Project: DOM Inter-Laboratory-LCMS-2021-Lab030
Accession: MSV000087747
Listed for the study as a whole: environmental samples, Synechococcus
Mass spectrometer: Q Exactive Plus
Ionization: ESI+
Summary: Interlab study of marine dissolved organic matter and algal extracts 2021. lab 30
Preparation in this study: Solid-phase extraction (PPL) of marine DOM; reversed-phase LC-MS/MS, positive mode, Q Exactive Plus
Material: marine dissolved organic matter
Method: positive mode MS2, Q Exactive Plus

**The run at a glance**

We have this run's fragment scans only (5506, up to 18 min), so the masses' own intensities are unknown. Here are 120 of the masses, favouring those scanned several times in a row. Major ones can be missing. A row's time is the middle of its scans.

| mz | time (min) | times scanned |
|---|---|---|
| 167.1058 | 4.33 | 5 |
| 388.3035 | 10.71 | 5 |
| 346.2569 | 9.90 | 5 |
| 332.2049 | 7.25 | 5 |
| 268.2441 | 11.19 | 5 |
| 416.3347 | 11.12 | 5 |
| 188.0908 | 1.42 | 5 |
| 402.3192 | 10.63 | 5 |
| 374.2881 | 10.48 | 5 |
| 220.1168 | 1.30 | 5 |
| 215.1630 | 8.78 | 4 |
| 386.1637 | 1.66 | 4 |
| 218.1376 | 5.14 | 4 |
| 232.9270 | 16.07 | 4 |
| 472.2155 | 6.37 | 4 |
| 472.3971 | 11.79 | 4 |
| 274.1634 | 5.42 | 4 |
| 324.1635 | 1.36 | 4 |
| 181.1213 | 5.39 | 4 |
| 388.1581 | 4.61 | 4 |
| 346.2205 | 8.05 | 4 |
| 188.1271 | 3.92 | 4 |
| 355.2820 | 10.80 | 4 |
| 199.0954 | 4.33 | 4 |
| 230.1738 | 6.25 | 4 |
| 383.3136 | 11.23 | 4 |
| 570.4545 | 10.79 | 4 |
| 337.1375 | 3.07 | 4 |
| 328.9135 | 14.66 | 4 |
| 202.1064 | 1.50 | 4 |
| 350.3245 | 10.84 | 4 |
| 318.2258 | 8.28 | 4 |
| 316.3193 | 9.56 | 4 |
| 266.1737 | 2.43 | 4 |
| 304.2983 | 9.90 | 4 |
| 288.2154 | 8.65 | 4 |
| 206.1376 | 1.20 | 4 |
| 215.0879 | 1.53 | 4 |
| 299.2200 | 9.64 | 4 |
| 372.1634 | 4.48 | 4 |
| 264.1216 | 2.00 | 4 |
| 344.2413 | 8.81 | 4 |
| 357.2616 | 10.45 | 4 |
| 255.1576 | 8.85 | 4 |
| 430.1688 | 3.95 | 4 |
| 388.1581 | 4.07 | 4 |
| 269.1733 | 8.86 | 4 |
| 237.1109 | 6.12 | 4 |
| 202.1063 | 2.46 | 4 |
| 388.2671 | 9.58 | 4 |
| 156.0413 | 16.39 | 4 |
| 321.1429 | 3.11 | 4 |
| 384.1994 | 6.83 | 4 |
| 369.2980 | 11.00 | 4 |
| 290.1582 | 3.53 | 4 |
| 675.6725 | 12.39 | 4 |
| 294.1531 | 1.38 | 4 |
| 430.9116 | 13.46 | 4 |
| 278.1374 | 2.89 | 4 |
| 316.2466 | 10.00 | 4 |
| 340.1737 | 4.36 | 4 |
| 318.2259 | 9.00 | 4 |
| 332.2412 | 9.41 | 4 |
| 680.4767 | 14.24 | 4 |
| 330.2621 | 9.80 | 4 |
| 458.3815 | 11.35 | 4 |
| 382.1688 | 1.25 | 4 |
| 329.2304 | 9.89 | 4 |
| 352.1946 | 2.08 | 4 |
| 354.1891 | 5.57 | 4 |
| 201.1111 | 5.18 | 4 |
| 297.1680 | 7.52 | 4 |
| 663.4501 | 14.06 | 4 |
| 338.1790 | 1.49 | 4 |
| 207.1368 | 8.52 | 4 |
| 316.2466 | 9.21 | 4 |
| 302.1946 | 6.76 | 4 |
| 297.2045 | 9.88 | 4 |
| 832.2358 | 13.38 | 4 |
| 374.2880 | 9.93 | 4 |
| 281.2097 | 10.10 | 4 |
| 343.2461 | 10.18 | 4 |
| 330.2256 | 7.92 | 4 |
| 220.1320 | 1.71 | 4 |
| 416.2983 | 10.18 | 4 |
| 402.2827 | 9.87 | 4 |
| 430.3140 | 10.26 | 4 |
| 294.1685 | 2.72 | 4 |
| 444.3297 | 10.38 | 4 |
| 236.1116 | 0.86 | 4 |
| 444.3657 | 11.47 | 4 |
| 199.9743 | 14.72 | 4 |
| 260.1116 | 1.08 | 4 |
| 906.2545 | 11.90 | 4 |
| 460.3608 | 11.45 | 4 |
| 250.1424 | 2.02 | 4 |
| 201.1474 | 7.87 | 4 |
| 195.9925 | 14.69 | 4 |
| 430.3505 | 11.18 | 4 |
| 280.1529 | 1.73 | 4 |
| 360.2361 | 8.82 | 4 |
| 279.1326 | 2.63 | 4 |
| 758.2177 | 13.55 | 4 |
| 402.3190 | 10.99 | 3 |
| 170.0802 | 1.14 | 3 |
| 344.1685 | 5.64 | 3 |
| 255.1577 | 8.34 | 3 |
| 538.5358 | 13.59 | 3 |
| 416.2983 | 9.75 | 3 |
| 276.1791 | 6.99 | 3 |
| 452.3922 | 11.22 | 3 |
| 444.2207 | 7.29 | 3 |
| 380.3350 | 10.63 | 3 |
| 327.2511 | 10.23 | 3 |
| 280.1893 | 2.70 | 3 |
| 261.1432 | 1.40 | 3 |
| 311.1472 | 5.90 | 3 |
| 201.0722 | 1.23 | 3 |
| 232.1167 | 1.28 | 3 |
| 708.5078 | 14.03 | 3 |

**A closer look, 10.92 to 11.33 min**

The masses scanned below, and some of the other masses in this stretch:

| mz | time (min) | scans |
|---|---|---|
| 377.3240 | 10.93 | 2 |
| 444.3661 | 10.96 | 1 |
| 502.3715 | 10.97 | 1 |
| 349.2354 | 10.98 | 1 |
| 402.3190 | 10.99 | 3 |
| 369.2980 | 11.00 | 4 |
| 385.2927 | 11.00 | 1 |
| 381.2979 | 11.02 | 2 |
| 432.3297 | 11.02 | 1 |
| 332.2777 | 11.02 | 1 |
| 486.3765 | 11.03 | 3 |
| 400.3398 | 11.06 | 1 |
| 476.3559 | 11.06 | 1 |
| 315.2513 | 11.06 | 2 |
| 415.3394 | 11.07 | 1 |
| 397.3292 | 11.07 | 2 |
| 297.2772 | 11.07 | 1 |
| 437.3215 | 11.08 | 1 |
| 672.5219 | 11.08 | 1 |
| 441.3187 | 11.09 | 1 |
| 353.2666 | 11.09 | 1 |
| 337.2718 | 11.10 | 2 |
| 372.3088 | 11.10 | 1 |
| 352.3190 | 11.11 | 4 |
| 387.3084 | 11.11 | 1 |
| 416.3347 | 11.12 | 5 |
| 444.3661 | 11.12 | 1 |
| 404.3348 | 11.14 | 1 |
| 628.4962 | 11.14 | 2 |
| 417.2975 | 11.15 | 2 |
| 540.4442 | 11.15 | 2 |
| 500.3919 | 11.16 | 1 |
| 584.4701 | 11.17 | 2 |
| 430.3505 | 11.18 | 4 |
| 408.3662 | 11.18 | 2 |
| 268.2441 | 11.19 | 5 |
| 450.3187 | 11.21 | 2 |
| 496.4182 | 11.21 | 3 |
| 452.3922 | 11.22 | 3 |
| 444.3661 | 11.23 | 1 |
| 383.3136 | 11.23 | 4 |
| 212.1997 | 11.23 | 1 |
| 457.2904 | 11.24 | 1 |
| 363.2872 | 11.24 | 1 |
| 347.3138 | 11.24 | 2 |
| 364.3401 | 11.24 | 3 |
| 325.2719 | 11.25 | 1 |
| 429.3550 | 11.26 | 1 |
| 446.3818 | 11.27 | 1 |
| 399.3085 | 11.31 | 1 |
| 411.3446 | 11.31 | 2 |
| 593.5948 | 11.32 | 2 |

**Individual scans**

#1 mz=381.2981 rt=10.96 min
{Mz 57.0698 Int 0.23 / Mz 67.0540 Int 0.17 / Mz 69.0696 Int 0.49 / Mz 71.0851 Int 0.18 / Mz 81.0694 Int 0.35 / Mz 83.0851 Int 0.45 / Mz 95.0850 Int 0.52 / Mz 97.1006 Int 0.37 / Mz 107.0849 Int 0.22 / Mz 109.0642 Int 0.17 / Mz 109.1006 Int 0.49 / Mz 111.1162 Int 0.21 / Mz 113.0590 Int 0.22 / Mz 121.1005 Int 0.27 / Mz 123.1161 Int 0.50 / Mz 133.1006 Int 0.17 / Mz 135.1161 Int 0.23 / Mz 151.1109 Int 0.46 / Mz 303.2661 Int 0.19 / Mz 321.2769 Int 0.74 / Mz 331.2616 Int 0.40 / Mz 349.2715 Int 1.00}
The ion is C23H41O4+. Confidence 1.00.
Peak formulas, by exact mass:
  m/z 57.0698 C4H9+
  m/z 67.0540 C5H7+
  m/z 69.0696 C5H9+
  m/z 71.0851 C5H11+
  m/z 81.0694 C6H9+
  m/z 83.0851 C6H11+
  m/z 95.0850 C7H11+
  m/z 97.1006 C7H13+
  m/z 107.0849 C8H11+
  m/z 109.0642 C7H9O+
  m/z 109.1006 C8H13+
  m/z 111.1162 C8H15+
  m/z 113.0590 C6H9O2+
  m/z 121.1005 C9H13+
  m/z 123.1161 C9H15+
  m/z 133.1006 C10H13+
  m/z 135.1161 C10H15+
  m/z 151.1109 C10H15O+
  m/z 303.2661 C21H35O+ (loss of C2H6O3)
  m/z 321.2769 C21H37O2+ (loss of C2H4O2)
  m/z 331.2616 C22H35O2+
  m/z 349.2715 C22H37O3+ (loss of CH4O)

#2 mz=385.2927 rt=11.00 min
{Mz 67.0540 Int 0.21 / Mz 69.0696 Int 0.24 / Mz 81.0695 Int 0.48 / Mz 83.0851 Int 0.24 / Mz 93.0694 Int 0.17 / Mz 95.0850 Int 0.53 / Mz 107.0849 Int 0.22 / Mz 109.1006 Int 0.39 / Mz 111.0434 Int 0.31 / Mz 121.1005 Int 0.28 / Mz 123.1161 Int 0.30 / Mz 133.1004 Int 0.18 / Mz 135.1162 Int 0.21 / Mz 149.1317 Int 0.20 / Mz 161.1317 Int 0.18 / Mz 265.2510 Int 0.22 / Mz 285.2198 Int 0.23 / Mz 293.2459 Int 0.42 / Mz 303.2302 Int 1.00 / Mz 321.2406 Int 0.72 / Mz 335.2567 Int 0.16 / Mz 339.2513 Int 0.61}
The ion is C22H41O5+. Confidence 0.99.
Peak formulas, by exact mass:
  m/z 67.0540 C5H7+
  m/z 69.0696 C5H9+
  m/z 81.0695 C6H9+
  m/z 83.0851 C6H11+
  m/z 93.0694 C7H9+
  m/z 95.0850 C7H11+
  m/z 107.0849 C8H11+
  m/z 109.1006 C8H13+
  m/z 111.0434 C6H7O2+
  m/z 121.1005 C9H13+
  m/z 123.1161 C9H15+
  m/z 133.1004 C10H13+
  m/z 135.1162 C10H15+
  m/z 149.1317 C11H17+
  m/z 161.1317 C12H17+
  m/z 265.2510 C18H33O+
  m/z 285.2198 C20H29O+
  m/z 293.2459 C19H33O2+ (loss of C3H8O3)
  m/z 303.2302 C20H31O2+
  m/z 321.2406 C20H33O3+
  m/z 335.2567 C21H35O3+
  m/z 339.2513 C20H35O4+ (loss of C2H6O)

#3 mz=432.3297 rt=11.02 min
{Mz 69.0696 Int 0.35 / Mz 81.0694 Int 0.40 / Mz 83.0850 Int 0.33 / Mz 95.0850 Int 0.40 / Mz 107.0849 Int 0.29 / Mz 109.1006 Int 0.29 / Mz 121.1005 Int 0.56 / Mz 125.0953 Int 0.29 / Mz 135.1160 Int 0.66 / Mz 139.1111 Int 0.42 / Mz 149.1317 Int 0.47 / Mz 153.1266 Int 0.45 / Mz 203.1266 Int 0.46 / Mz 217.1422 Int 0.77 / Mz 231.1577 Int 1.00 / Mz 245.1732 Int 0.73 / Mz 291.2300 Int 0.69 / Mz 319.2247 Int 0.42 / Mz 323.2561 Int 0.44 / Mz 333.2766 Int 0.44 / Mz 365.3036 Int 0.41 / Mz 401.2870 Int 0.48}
Likely formula C23H42O6 ([M+NH4]+, ion C23H46NO6+). Confidence 0.93.
Peak formulas, by exact mass:
  m/z 69.0696 C5H9+
  m/z 81.0694 C6H9+
  m/z 83.0850 C6H11+
  m/z 95.0850 C7H11+
  m/z 107.0849 C8H11+
  m/z 109.1006 C8H13+
  m/z 121.1005 C9H13+
  m/z 125.0953 C8H13O+
  m/z 135.1160 C10H15+
  m/z 139.1111 C9H15O+
  m/z 149.1317 C11H17+
  m/z 153.1266 C10H17O+
  m/z 203.1266 C10H19O4+
  m/z 217.1422 C11H21O4+
  m/z 231.1577 C12H23O4+
  m/z 245.1732 C13H25O4+
  m/z 319.2247 C20H31O3+
  m/z 323.2561 C20H35O3+
  m/z 333.2766 C22H37O2+
  m/z 401.2870 C22H41O6+ (loss of CH5N)

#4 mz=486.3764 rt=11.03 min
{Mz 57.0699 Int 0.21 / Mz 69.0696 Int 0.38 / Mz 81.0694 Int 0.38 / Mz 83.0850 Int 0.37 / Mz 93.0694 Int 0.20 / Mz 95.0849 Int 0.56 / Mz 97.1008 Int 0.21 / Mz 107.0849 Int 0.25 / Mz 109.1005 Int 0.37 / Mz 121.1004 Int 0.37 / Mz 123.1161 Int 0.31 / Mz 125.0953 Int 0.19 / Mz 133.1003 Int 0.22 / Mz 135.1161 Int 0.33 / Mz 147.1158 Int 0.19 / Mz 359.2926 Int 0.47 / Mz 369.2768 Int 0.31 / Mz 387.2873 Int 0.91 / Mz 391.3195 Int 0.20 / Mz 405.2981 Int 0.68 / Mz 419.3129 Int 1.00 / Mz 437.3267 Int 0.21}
Likely formula C27H48O6 ([M+NH4]+, ion C27H52NO6+). Confidence 0.97.
Peak formulas, by exact mass:
  m/z 57.0699 C4H9+
  m/z 69.0696 C5H9+
  m/z 81.0694 C6H9+
  m/z 83.0850 C6H11+
  m/z 93.0694 C7H9+
  m/z 95.0849 C7H11+
  m/z 97.1008 C7H13+
  m/z 107.0849 C8H11+
  m/z 109.1005 C8H13+
  m/z 121.1004 C9H13+
  m/z 123.1161 C9H15+
  m/z 125.0953 C8H13O+
  m/z 133.1003 C10H13+
  m/z 135.1161 C10H15+
  m/z 147.1158 C11H15+
  m/z 359.2926 C24H39O2+
  m/z 369.2768 C25H37O2+
  m/z 387.2873 C25H39O3+
  m/z 391.3195 C25H43O3+
  m/z 405.2981 C25H41O4+
  m/z 419.3129 C26H43O4+

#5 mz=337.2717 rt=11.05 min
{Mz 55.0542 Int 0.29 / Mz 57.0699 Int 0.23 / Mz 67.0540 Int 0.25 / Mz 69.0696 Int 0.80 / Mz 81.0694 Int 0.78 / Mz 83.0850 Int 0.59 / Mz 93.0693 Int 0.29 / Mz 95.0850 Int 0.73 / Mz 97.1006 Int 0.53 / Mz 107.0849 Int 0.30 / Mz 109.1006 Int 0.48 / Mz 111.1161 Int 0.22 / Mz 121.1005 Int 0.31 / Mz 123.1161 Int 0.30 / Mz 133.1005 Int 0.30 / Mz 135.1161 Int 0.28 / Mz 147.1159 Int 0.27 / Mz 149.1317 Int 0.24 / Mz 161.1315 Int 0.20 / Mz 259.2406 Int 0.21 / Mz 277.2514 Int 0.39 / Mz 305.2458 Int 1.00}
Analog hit: FA 18:1;O methyl ester | [M+H-H2O]+ | delta +42.0106 | +C2H2O. (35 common, 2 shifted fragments) That gives C21H37O3+. Likely change: an acetyl group added. The formula is firmer than the structure.
Peak formulas, by exact mass:
  m/z 55.0542 C4H7+
  m/z 57.0699 C4H9+
  m/z 67.0540 C5H7+
  m/z 69.0696 C5H9+
  m/z 81.0694 C6H9+
  m/z 83.0850 C6H11+
  m/z 93.0693 C7H9+
  m/z 95.0850 C7H11+
  m/z 97.1006 C7H13+
  m/z 107.0849 C8H11+
  m/z 109.1006 C8H13+
  m/z 111.1161 C8H15+
  m/z 121.1005 C9H13+
  m/z 123.1161 C9H15+
  m/z 133.1005 C10H13+
  m/z 135.1161 C10H15+
  m/z 147.1159 C11H15+
  m/z 149.1317 C11H17+
  m/z 161.1315 C12H17+
  m/z 305.2458 C20H33O2+ (loss of CH4O)

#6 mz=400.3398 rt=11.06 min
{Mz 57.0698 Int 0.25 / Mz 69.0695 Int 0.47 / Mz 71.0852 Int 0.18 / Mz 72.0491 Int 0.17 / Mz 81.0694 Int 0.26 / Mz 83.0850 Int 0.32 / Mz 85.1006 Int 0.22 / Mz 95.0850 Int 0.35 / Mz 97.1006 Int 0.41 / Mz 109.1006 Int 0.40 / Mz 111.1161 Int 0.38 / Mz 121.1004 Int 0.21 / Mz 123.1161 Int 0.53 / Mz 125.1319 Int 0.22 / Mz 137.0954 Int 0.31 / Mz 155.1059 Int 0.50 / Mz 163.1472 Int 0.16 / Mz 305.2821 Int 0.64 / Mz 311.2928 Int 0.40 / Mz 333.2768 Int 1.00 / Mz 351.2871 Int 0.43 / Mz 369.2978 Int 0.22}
The ion is C23H46NO4+. Confidence 1.00.
Peak formulas, by exact mass:
  m/z 57.0698 C4H9+
  m/z 69.0695 C5H9+
  m/z 71.0852 C5H11+
  m/z 81.0694 C6H9+
  m/z 83.0850 C6H11+
  m/z 85.1006 C6H13+
  m/z 95.0850 C7H11+
  m/z 97.1006 C7H13+
  m/z 109.1006 C8H13+
  m/z 111.1161 C8H15+
  m/z 121.1004 C9H13+
  m/z 123.1161 C9H15+
  m/z 125.1319 C9H17+
  m/z 137.0954 C9H13O+
  m/z 155.1059 C9H15O2+
  m/z 163.1472 C12H19+
  m/z 305.2821 C21H37O+
  m/z 311.2928 C20H39O2+ (loss of C3H7NO2)
  m/z 333.2768 C22H37O2+
  m/z 351.2871 C22H39O3+
  m/z 369.2978 C22H41O4+ (loss of CH5N)

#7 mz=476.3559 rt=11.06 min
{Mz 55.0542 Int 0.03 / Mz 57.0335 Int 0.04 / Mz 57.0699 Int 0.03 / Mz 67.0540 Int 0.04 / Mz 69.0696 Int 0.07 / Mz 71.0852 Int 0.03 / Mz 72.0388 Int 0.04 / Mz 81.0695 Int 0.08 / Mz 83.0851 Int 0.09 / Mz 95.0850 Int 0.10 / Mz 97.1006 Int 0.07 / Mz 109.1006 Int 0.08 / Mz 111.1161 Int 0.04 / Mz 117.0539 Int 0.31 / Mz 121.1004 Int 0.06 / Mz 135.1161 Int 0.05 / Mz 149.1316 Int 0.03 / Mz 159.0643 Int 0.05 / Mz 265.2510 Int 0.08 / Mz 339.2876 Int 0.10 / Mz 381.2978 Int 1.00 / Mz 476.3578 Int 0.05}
Likely formula C25H46O7 ([M+NH4]+, ion C25H50NO7+). Confidence 0.97.
Peak formulas, by exact mass:
  m/z 57.0335 C3H5O+
  m/z 67.0540 C5H7+
  m/z 69.0696 C5H9+
  m/z 81.0695 C6H9+
  m/z 83.0851 C6H11+
  m/z 95.0850 C7H11+
  m/z 97.1006 C7H13+
  m/z 109.1006 C8H13+
  m/z 117.0539 C5H9O3+
  m/z 121.1004 C9H13+
  m/z 135.1161 C10H15+
  m/z 159.0643 C7H11O4+
  m/z 265.2510 C18H33O+
  m/z 339.2876 C21H39O3+
  m/z 381.2978 C23H41O4+
  m/z 476.3578 C25H50NO7+ (precursor)
Ranked candidates for C25H46O7 [M+NH4]+:
  CCCCCCCCCCCCCCCC(CC(=O)OC(CO)COC(C)=O)OC(C)=O: 9%
  other: 91%

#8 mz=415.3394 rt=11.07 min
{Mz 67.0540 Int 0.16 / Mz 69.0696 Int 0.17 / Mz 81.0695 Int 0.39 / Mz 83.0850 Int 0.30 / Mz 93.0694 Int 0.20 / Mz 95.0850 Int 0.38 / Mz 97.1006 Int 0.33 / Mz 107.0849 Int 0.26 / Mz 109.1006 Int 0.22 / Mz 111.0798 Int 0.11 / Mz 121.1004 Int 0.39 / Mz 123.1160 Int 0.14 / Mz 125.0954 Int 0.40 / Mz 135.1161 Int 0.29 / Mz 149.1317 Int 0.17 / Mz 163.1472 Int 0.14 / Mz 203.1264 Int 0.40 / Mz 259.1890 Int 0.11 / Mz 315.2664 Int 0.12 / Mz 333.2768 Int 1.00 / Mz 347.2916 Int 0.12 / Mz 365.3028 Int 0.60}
Likely formula C24H46O5 ([M+H]+, ion C24H47O5+). Confidence 0.98. Likely class: Fatty Acyls.
Peak formulas, by exact mass:
  m/z 67.0540 C5H7+
  m/z 69.0696 C5H9+
  m/z 81.0695 C6H9+
  m/z 83.0850 C6H11+
  m/z 93.0694 C7H9+
  m/z 95.0850 C7H11+
  m/z 97.1006 C7H13+
  m/z 107.0849 C8H11+
  m/z 109.1006 C8H13+
  m/z 111.0798 C7H11O+
  m/z 121.1004 C9H13+
  m/z 123.1160 C9H15+
  m/z 125.0954 C8H13O+
  m/z 135.1161 C10H15+
  m/z 149.1317 C11H17+
  m/z 163.1472 C12H19+
  m/z 203.1264 C10H19O4+
  m/z 259.1890 C14H27O4+
  m/z 315.2664 C22H35O+
  m/z 333.2768 C22H37O2+
  m/z 347.2916 C23H39O2+
  m/z 365.3028 C23H41O3+

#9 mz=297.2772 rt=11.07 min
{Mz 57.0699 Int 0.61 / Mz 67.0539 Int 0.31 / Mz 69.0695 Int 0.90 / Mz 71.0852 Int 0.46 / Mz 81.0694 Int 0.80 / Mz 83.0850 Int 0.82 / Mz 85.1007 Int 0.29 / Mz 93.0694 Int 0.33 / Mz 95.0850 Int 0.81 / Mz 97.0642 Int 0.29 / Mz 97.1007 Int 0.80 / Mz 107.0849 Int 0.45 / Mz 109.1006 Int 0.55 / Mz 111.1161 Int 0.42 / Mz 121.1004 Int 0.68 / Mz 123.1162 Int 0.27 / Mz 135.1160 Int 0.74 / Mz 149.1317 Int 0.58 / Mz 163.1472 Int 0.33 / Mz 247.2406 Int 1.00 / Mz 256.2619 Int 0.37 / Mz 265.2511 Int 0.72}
A weak lead: FA 18:1 methyl ester, C19H36O2, [M+H]+. Confidence 0.65.
Peak formulas, by exact mass:
  m/z 57.0699 C4H9+
  m/z 67.0539 C5H7+
  m/z 69.0695 C5H9+
  m/z 71.0852 C5H11+
  m/z 81.0694 C6H9+
  m/z 83.0850 C6H11+
  m/z 85.1007 C6H13+
  m/z 93.0694 C7H9+
  m/z 95.0850 C7H11+
  m/z 97.0642 C6H9O+
  m/z 97.1007 C7H13+
  m/z 107.0849 C8H11+
  m/z 109.1006 C8H13+
  m/z 111.1161 C8H15+
  m/z 121.1004 C9H13+
  m/z 123.1162 C9H15+
  m/z 135.1160 C10H15+
  m/z 149.1317 C11H17+
  m/z 163.1472 C12H19+
  m/z 247.2406 C18H31+
  m/z 265.2511 C18H33O+ (loss of CH4O)

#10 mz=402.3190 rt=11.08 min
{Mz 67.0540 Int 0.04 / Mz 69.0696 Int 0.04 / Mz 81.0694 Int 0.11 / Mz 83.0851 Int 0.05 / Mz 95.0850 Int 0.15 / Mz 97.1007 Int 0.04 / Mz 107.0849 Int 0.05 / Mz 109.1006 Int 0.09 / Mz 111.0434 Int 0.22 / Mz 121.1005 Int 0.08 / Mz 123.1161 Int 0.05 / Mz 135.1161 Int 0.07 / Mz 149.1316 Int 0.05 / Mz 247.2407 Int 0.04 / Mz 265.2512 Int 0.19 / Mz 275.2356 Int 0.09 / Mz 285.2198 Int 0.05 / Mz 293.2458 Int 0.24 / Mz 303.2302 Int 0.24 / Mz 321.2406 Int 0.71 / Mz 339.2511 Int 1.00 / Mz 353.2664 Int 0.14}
Likely formula C22H40O5 ([M+NH4]+, ion C22H44NO5+). Confidence 0.98.
Peak formulas, by exact mass:
  m/z 67.0540 C5H7+
  m/z 81.0694 C6H9+
  m/z 83.0851 C6H11+
  m/z 95.0850 C7H11+
  m/z 97.1007 C7H13+
  m/z 107.0849 C8H11+
  m/z 109.1006 C8H13+
  m/z 111.0434 C6H7O2+
  m/z 121.1005 C9H13+
  m/z 123.1161 C9H15+
  m/z 135.1161 C10H15+
  m/z 149.1316 C11H17+
  m/z 265.2512 C18H33O+
  m/z 275.2356 C19H31O+
  m/z 285.2198 C20H29O+
  m/z 293.2458 C19H33O2+
  m/z 303.2302 C20H31O2+
  m/z 321.2406 C20H33O3+
  m/z 339.2511 C20H35O4+
  m/z 353.2664 C21H37O4+

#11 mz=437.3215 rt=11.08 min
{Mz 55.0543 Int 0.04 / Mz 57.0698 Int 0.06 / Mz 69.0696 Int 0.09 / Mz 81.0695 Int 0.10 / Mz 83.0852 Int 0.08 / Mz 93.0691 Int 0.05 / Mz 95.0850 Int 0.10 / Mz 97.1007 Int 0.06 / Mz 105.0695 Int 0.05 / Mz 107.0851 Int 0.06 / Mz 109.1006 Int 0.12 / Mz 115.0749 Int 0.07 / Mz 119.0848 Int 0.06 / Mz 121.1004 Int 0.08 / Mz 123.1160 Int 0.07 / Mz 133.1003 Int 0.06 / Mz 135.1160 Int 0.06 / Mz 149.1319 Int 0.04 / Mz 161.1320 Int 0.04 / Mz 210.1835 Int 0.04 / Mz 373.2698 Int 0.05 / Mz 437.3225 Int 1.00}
Elutes with scan 8, and together they fit one molecule, C24H46O5, as [M+H]+ there and [M+Na]+ here. So this ion is probably C24H46NaO5+.
Peak formulas, by exact mass:
  m/z 55.0543 C4H7+
  m/z 57.0698 C4H9+
  m/z 69.0696 C5H9+
  m/z 81.0695 C6H9+
  m/z 83.0852 C6H11+
  m/z 93.0691 C7H9+
  m/z 95.0850 C7H11+
  m/z 97.1007 C7H13+
  m/z 105.0695 C8H9+
  m/z 107.0851 C8H11+
  m/z 109.1006 C8H13+
  m/z 115.0749 C6H11O2+
  m/z 119.0848 C9H11+
  m/z 121.1004 C9H13+
  m/z 123.1160 C9H15+
  m/z 133.1003 C10H13+
  m/z 135.1160 C10H15+
  m/z 149.1319 C11H17+
  m/z 161.1320 C12H17+
  m/z 437.3225 C24H46NaO5+ (precursor)

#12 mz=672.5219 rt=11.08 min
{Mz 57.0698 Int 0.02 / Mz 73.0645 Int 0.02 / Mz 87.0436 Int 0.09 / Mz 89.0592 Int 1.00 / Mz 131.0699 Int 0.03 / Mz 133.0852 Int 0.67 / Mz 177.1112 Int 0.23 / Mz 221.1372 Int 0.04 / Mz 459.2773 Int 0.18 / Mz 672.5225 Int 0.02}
Likely formula C34H70O11 ([M+NH4]+, ion C34H74NO11+). Confidence 0.93. Likely class: Organooxygen compounds.
Peak formulas, by exact mass:
  m/z 87.0436 C4H7O2+
  m/z 89.0592 C4H9O2+
  m/z 133.0852 C6H13O3+
  m/z 177.1112 C8H17O4+
  m/z 459.2773 C20H43O11+
  m/z 672.5225 C34H74NO11+ (precursor)
Ranked candidates for C34H70O11 [M+NH4]+:
  CCCCCCCCCCCCCCOCCOCCOCCOCCOCCOCCOCCOCCOCCOCCO: 28%
  CCCCCCCCCCCCC(C)OCCOCCOCCOCCOCCOCCOCCOCCOCCOCCO (in silico): 5%
  other: 67%

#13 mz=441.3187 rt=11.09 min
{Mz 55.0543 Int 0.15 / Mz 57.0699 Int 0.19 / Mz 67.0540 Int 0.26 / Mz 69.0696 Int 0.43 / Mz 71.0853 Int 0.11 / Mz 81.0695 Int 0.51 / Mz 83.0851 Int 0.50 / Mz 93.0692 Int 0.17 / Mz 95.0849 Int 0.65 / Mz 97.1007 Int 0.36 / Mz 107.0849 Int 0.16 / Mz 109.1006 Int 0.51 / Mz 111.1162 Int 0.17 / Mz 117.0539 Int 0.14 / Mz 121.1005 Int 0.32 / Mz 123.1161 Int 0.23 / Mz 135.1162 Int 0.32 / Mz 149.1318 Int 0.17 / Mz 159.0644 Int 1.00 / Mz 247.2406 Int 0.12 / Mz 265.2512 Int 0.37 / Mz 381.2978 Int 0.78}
Elutes with scan 7, and together they fit one molecule, C25H46O7, as [M+NH4]+ there and [M+H-H2O]+ here. That would make the ion C25H45O6+.
Peak formulas, by exact mass:
  m/z 55.0543 C4H7+
  m/z 57.0699 C4H9+
  m/z 67.0540 C5H7+
  m/z 69.0696 C5H9+
  m/z 71.0853 C5H11+
  m/z 81.0695 C6H9+
  m/z 83.0851 C6H11+
  m/z 93.0692 C7H9+
  m/z 95.0849 C7H11+
  m/z 97.1007 C7H13+
  m/z 107.0849 C8H11+
  m/z 109.1006 C8H13+
  m/z 111.1162 C8H15+
  m/z 117.0539 C5H9O3+
  m/z 121.1005 C9H13+
  m/z 123.1161 C9H15+
  m/z 135.1162 C10H15+
  m/z 149.1318 C11H17+
  m/z 159.0644 C7H11O4+
  m/z 247.2406 C18H31+
  m/z 265.2512 C18H33O+
  m/z 381.2978 C23H41O4+ (loss of C2H4O2)

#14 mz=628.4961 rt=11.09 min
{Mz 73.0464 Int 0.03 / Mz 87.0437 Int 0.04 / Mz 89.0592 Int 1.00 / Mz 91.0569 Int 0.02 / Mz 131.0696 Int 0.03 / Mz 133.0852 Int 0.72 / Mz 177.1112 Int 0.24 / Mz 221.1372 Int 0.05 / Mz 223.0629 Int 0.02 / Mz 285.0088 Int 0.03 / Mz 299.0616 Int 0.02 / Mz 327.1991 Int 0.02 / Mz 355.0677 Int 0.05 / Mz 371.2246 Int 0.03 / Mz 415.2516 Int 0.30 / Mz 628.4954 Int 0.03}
Likely formula C32H66O10 ([M+NH4]+, ion C32H70NO10+). Confidence 0.93. Likely class: Organooxygen compounds.
Peak formulas, by exact mass:
  m/z 89.0592 C4H9O2+
  m/z 133.0852 C6H13O3+
  m/z 177.1112 C8H17O4+
  m/z 221.1372 C10H21O5+
  m/z 415.2516 C18H39O10+
  m/z 628.4954 C32H70NO10+ (precursor)
Ranked candidates for C32H66O10 [M+NH4]+:
  CCCCCCCCCCCCCCOCCOCCOCCOCCOCCOCCOCCOCCOCCO: 50%
  other: 50%

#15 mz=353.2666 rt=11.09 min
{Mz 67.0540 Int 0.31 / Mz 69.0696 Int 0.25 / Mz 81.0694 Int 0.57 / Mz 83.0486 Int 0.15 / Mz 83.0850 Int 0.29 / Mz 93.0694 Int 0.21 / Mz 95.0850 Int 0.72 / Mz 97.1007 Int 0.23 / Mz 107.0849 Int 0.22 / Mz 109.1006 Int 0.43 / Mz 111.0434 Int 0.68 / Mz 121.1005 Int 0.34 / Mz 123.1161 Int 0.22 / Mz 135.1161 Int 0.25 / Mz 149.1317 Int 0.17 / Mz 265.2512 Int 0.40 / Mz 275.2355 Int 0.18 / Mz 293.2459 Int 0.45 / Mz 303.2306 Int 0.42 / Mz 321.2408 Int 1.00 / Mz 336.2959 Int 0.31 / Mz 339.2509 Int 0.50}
The ion is C21H37O4+. Confidence 0.99.
Peak formulas, by exact mass:
  m/z 67.0540 C5H7+
  m/z 69.0696 C5H9+
  m/z 81.0694 C6H9+
  m/z 83.0486 C5H7O+
  m/z 83.0850 C6H11+
  m/z 93.0694 C7H9+
  m/z 95.0850 C7H11+
  m/z 97.1007 C7H13+
  m/z 107.0849 C8H11+
  m/z 109.1006 C8H13+
  m/z 111.0434 C6H7O2+
  m/z 121.1005 C9H13+
  m/z 123.1161 C9H15+
  m/z 135.1161 C10H15+
  m/z 149.1317 C11H17+
  m/z 265.2512 C18H33O+ (loss of C3H4O3)
  m/z 275.2355 C19H31O+ (loss of C2H6O3)
  m/z 293.2459 C19H33O2+ (loss of C2H4O2)
  m/z 303.2306 C20H31O2+
  m/z 321.2408 C20H33O3+ (loss of CH4O)
  m/z 339.2509 C20H35O4+ (loss of CH2)

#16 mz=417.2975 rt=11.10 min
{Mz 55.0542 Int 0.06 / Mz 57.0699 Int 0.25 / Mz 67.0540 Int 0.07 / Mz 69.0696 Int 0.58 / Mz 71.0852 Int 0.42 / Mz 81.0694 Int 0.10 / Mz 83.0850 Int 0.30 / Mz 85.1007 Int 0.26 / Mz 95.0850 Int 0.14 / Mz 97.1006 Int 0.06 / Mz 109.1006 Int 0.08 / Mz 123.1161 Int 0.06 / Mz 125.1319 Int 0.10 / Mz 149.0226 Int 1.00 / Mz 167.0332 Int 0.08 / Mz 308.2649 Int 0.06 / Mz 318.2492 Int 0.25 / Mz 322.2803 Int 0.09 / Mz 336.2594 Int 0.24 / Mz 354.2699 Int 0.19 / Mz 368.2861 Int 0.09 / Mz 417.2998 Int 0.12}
Tentative composition C26H41O4+. Confidence 0.53.
Peak formulas, by exact mass:
  m/z 55.0542 C4H7+
  m/z 57.0699 C4H9+
  m/z 67.0540 C5H7+
  m/z 69.0696 C5H9+
  m/z 71.0852 C5H11+
  m/z 81.0694 C6H9+
  m/z 83.0850 C6H11+
  m/z 85.1007 C6H13+
  m/z 95.0850 C7H11+
  m/z 97.1006 C7H13+
  m/z 109.1006 C8H13+
  m/z 123.1161 C9H15+
  m/z 125.1319 C9H17+
  m/z 149.0226 C8H5O3+
  m/z 167.0332 C8H7O4+
  m/z 417.2998 C26H41O4+ (precursor)

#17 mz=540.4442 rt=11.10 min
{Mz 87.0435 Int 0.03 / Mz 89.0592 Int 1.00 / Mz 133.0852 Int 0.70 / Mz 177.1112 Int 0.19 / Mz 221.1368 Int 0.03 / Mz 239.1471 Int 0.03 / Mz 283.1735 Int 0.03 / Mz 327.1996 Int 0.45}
Tentatively CCCCCCCCCCCCCCOCCOCCOCCOCCOCCOCCOCCO or a related isomer (C28H58O8, [M+NH4]+). Confidence 0.61. Likely class: Organooxygen compounds.
Peak formulas, by exact mass:
  m/z 327.1996 C14H31O8+

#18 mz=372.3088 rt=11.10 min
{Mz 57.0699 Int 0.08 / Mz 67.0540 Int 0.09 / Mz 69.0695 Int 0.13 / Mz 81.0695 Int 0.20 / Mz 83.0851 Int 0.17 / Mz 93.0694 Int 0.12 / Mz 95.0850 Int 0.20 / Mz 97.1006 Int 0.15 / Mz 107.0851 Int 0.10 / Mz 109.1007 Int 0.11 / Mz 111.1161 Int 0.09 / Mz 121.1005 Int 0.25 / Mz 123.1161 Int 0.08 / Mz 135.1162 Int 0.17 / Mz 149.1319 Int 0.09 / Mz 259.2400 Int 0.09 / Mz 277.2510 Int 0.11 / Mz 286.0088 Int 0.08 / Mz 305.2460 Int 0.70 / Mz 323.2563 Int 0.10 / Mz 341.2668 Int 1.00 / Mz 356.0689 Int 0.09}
The ion is C21H42NO4+. Confidence 1.00.
Peak formulas, by exact mass:
  m/z 57.0699 C4H9+
  m/z 67.0540 C5H7+
  m/z 69.0695 C5H9+
  m/z 81.0695 C6H9+
  m/z 83.0851 C6H11+
  m/z 93.0694 C7H9+
  m/z 95.0850 C7H11+
  m/z 97.1006 C7H13+
  m/z 107.0851 C8H11+
  m/z 109.1007 C8H13+
  m/z 111.1161 C8H15+
  m/z 121.1005 C9H13+
  m/z 123.1161 C9H15+
  m/z 135.1162 C10H15+
  m/z 149.1319 C11H17+
  m/z 259.2400 C19H31+
  m/z 277.2510 C19H33O+
  m/z 305.2460 C20H33O2+
  m/z 323.2563 C20H35O3+
  m/z 341.2668 C20H37O4+ (loss of CH5N)

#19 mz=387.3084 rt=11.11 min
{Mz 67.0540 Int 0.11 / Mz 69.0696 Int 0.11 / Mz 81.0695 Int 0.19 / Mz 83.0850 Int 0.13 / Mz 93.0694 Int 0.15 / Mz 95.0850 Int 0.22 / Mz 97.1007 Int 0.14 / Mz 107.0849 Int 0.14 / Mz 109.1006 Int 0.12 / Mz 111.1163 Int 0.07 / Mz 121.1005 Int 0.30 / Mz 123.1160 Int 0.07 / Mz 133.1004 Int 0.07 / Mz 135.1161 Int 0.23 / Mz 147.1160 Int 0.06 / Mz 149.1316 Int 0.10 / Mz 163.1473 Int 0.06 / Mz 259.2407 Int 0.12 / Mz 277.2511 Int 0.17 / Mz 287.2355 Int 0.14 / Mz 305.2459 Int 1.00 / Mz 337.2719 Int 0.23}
Likely formula C22H42O5 ([M+H]+, ion C22H43O5+). Confidence 0.99. Likely class: Fatty Acyls.
Peak formulas, by exact mass:
  m/z 67.0540 C5H7+
  m/z 69.0696 C5H9+
  m/z 81.0695 C6H9+
  m/z 83.0850 C6H11+
  m/z 93.0694 C7H9+
  m/z 95.0850 C7H11+
  m/z 97.1007 C7H13+
  m/z 107.0849 C8H11+
  m/z 109.1006 C8H13+
  m/z 111.1163 C8H15+
  m/z 121.1005 C9H13+
  m/z 123.1160 C9H15+
  m/z 133.1004 C10H13+
  m/z 135.1161 C10H15+
  m/z 147.1160 C11H15+
  m/z 149.1316 C11H17+
  m/z 163.1473 C12H19+
  m/z 259.2407 C19H31+
  m/z 277.2511 C19H33O+
  m/z 287.2355 C20H31O+
  m/z 305.2459 C20H33O2+
  m/z 337.2719 C21H37O3+

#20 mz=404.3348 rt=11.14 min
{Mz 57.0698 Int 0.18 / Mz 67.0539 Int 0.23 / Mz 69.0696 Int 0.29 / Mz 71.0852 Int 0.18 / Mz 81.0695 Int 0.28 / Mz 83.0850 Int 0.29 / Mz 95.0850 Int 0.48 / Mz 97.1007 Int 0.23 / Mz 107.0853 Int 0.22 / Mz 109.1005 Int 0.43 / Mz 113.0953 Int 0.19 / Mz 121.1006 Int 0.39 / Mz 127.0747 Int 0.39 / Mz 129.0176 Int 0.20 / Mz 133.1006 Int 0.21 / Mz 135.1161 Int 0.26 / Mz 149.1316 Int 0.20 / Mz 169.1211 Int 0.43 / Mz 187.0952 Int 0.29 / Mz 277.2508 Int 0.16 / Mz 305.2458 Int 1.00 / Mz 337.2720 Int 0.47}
Comes out with scan 19, and the two masses fit one molecule, C22H42O5, as [M+H]+ there and [M+NH4]+ here. The ion is then C22H46NO5+.
Peak formulas, by exact mass:
  m/z 57.0698 C4H9+
  m/z 67.0539 C5H7+
  m/z 69.0696 C5H9+
  m/z 71.0852 C5H11+
  m/z 81.0695 C6H9+
  m/z 83.0850 C6H11+
  m/z 95.0850 C7H11+
  m/z 97.1007 C7H13+
  m/z 107.0853 C8H11+
  m/z 109.1005 C8H13+
  m/z 113.0953 C7H13O+
  m/z 121.1006 C9H13+
  m/z 127.0747 C7H11O2+
  m/z 129.0176 C5H5O4+
  m/z 133.1006 C10H13+
  m/z 135.1161 C10H15+
  m/z 149.1316 C11H17+
  m/z 169.1211 C10H17O2+
  m/z 187.0952 C9H15O4+
  m/z 277.2508 C19H33O+
  m/z 305.2458 C20H33O2+
  m/z 337.2720 C21H37O3+

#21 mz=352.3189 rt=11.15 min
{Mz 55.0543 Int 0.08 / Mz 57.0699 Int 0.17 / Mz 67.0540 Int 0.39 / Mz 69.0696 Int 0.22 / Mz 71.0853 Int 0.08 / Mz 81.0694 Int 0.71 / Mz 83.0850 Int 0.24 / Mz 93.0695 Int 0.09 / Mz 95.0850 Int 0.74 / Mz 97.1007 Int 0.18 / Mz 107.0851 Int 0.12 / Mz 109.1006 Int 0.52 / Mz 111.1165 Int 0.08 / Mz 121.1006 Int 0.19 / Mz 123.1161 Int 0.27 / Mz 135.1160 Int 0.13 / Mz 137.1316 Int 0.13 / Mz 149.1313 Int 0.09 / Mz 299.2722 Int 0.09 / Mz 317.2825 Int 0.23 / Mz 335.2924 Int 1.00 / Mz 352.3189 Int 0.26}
A weak lead: FA 22:3, C22H38O2, [M+NH4]+. Confidence 0.51.
Peak formulas, by exact mass:
  m/z 55.0543 C4H7+
  m/z 57.0699 C4H9+
  m/z 67.0540 C5H7+
  m/z 69.0696 C5H9+
  m/z 71.0853 C5H11+
  m/z 81.0694 C6H9+
  m/z 83.0850 C6H11+
  m/z 93.0695 C7H9+
  m/z 95.0850 C7H11+
  m/z 97.1007 C7H13+
  m/z 107.0851 C8H11+
  m/z 109.1006 C8H13+
  m/z 111.1165 C8H15+
  m/z 121.1006 C9H13+
  m/z 123.1161 C9H15+
  m/z 135.1160 C10H15+
  m/z 137.1316 C10H17+
  m/z 149.1313 C11H17+
  m/z 299.2722 C22H35+ (loss of 2 H2O + NH3)
  m/z 317.2825 C22H37O+ (loss of H2O + NH3)
  m/z 335.2924 C22H39O2+ (loss of NH3)
  m/z 352.3189 C22H42NO2+ (precursor)

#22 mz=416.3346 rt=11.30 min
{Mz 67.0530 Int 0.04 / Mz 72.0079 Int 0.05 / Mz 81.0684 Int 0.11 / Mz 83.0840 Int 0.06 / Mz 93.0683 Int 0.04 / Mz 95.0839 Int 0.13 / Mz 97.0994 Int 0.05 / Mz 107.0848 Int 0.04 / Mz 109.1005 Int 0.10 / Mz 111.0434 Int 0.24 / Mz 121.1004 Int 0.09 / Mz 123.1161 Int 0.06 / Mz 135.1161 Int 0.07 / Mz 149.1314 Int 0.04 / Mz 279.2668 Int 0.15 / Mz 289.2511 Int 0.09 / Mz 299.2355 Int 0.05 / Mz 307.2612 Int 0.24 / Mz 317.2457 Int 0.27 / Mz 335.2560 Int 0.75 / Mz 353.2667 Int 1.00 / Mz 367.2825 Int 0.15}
Likely formula C23H42O5 ([M+NH4]+, ion C23H46NO5+). Confidence 0.99.
Peak formulas, by exact mass:
  m/z 67.0530 C5H7+
  m/z 107.0848 C8H11+
  m/z 109.1005 C8H13+
  m/z 111.0434 C6H7O2+
  m/z 121.1004 C9H13+
  m/z 123.1161 C9H15+
  m/z 135.1161 C10H15+
  m/z 279.2668 C19H35O+
  m/z 289.2511 C20H33O+
  m/z 299.2355 C21H31O+
  m/z 307.2612 C20H35O2+
  m/z 317.2457 C21H33O2+
  m/z 335.2560 C21H35O3+
  m/z 353.2667 C21H37O4+
  m/z 367.2825 C22H39O4+

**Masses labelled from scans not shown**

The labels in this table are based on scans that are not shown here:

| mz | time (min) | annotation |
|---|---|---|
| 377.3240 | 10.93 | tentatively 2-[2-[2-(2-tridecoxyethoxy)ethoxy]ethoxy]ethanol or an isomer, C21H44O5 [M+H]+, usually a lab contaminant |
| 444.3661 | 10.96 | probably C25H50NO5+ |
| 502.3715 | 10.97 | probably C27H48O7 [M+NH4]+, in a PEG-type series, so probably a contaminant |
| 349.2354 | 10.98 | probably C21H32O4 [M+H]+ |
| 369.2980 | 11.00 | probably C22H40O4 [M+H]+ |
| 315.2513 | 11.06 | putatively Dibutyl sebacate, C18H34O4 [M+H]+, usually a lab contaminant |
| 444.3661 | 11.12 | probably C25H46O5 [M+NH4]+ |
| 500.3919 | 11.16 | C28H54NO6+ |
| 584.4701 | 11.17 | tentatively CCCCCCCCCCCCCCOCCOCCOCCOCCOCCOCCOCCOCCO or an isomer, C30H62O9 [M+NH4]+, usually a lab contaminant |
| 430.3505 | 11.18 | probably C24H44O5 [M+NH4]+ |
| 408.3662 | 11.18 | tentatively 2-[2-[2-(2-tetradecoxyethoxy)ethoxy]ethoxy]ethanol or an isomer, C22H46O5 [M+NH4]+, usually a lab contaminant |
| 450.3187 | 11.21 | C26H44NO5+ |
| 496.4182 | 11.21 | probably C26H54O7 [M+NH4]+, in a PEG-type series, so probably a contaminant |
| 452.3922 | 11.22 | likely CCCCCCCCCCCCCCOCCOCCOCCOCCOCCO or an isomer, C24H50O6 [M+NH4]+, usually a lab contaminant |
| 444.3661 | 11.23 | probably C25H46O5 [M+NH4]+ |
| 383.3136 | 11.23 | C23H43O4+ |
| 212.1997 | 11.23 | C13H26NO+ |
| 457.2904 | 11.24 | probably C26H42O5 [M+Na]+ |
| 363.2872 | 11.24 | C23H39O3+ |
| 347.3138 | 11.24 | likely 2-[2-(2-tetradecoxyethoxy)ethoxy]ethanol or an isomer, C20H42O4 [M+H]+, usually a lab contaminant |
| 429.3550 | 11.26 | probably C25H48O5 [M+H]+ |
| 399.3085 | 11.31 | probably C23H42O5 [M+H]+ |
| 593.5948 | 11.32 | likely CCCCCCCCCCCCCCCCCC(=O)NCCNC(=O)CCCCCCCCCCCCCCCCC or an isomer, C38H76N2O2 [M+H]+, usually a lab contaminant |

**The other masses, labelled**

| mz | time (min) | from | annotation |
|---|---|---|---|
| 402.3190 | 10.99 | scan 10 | probably C22H40O5 [M+NH4]+ |
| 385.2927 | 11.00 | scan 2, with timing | probably [M+H]+ of the molecule that gives 402.3190 (C22H40O5) |
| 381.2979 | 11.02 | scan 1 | C23H41O4+ |
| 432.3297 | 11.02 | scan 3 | probably C23H42O6 [M+NH4]+ |
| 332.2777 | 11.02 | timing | probably [M+NH4]+ of the molecule that gives 315.2513 (putatively Dibutyl sebacate), usually a lab contaminant |
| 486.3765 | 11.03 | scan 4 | probably C27H48O6 [M+NH4]+ |
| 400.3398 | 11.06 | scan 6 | C23H46NO4+ |
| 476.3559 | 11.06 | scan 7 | probably C25H46O7 [M+NH4]+ |
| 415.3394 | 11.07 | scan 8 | probably C24H46O5 [M+H]+ |
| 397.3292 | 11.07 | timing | probably [M+H-H2O]+ of the molecule that gives 415.3394 (C24H46O5) |
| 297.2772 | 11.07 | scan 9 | tentatively FA 18:1 methyl ester, C19H36O2 [M+H]+ |
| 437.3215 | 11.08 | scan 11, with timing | probably [M+Na]+ of the molecule that gives 415.3394 (C24H46O5) |
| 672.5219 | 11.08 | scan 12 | probably C34H70O11 [M+NH4]+ |
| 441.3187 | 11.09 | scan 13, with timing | probably [M+H-H2O]+ of the molecule that gives 476.3559 (C25H46O7) |
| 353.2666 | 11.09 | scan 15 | C21H37O4+ |
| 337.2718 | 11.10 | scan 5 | C21H37O3+ |
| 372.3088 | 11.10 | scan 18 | C21H42NO4+ |
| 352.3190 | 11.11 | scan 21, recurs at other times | tentatively FA 22:3, C22H38O2 [M+NH4]+ (perhaps background, or a peak's tail) |
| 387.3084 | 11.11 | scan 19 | probably C22H42O5 [M+H]+ |
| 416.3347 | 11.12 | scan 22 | probably C23H42O5 [M+NH4]+ |
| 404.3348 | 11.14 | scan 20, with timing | probably [M+NH4]+ of the molecule that gives 387.3084 (C22H42O5) |
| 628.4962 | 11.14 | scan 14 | probably C32H66O10 [M+NH4]+, in a PEG-type series, so probably a contaminant |
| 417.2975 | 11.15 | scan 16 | tentatively C26H41O4+ |
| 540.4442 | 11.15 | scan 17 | tentatively CCCCCCCCCCCCCCOCCOCCOCCOCCOCCOCCOCCO or an isomer, C28H58O8 [M+NH4]+, usually a lab contaminant |
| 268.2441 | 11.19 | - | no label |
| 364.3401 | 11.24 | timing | probably [M+NH4]+ of the molecule that gives 347.3138 (likely 2-[2-(2-tetradecoxyethoxy)ethoxy]ethanol or an isomer), usually a lab contaminant |
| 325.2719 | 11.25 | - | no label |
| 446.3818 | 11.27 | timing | probably [M+NH4]+ of the molecule that gives 429.3550 (C25H48O5) |
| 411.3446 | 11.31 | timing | probably [M+H-H2O]+ of the molecule that gives 429.3550 (C25H48O5) |

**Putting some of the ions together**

- At 10.99 min, 2 masses probably come from one molecule, C22H40O5: 402.3190 [M+NH4]+ and 385.2927 [M+H]+.
- At 11.06 min, 2 masses probably come from one molecule, C25H46O7: 476.3559 [M+NH4]+ and 441.3187 [M+H-H2O]+.
- At 11.06 min, 2 masses probably come from one molecule, putatively Dibutyl sebacate (C18H34O4), usually a lab contaminant: 315.2513 [M+H]+ and 332.2777 [M+NH4]+.
- At 11.07 min, 3 masses probably come from one molecule, C24H46O5: 415.3394 [M+H]+, 437.3215 [M+Na]+ and 397.3292 [M+H-H2O]+.
- At 11.11 min, 2 masses probably come from one molecule, C22H42O5: 387.3084 [M+H]+ and 404.3348 [M+NH4]+.
- At 11.24 min, 2 masses probably come from one molecule, likely 2-[2-(2-tetradecoxyethoxy)ethoxy]ethanol or an isomer (C20H42O4), usually a lab contaminant: 347.3138 [M+H]+ and 364.3401 [M+NH4]+.
- At 11.26 min, 3 masses probably come from one molecule, C25H48O5: 429.3550 [M+H]+, 446.3818 [M+NH4]+ and 411.3446 [M+H-H2O]+.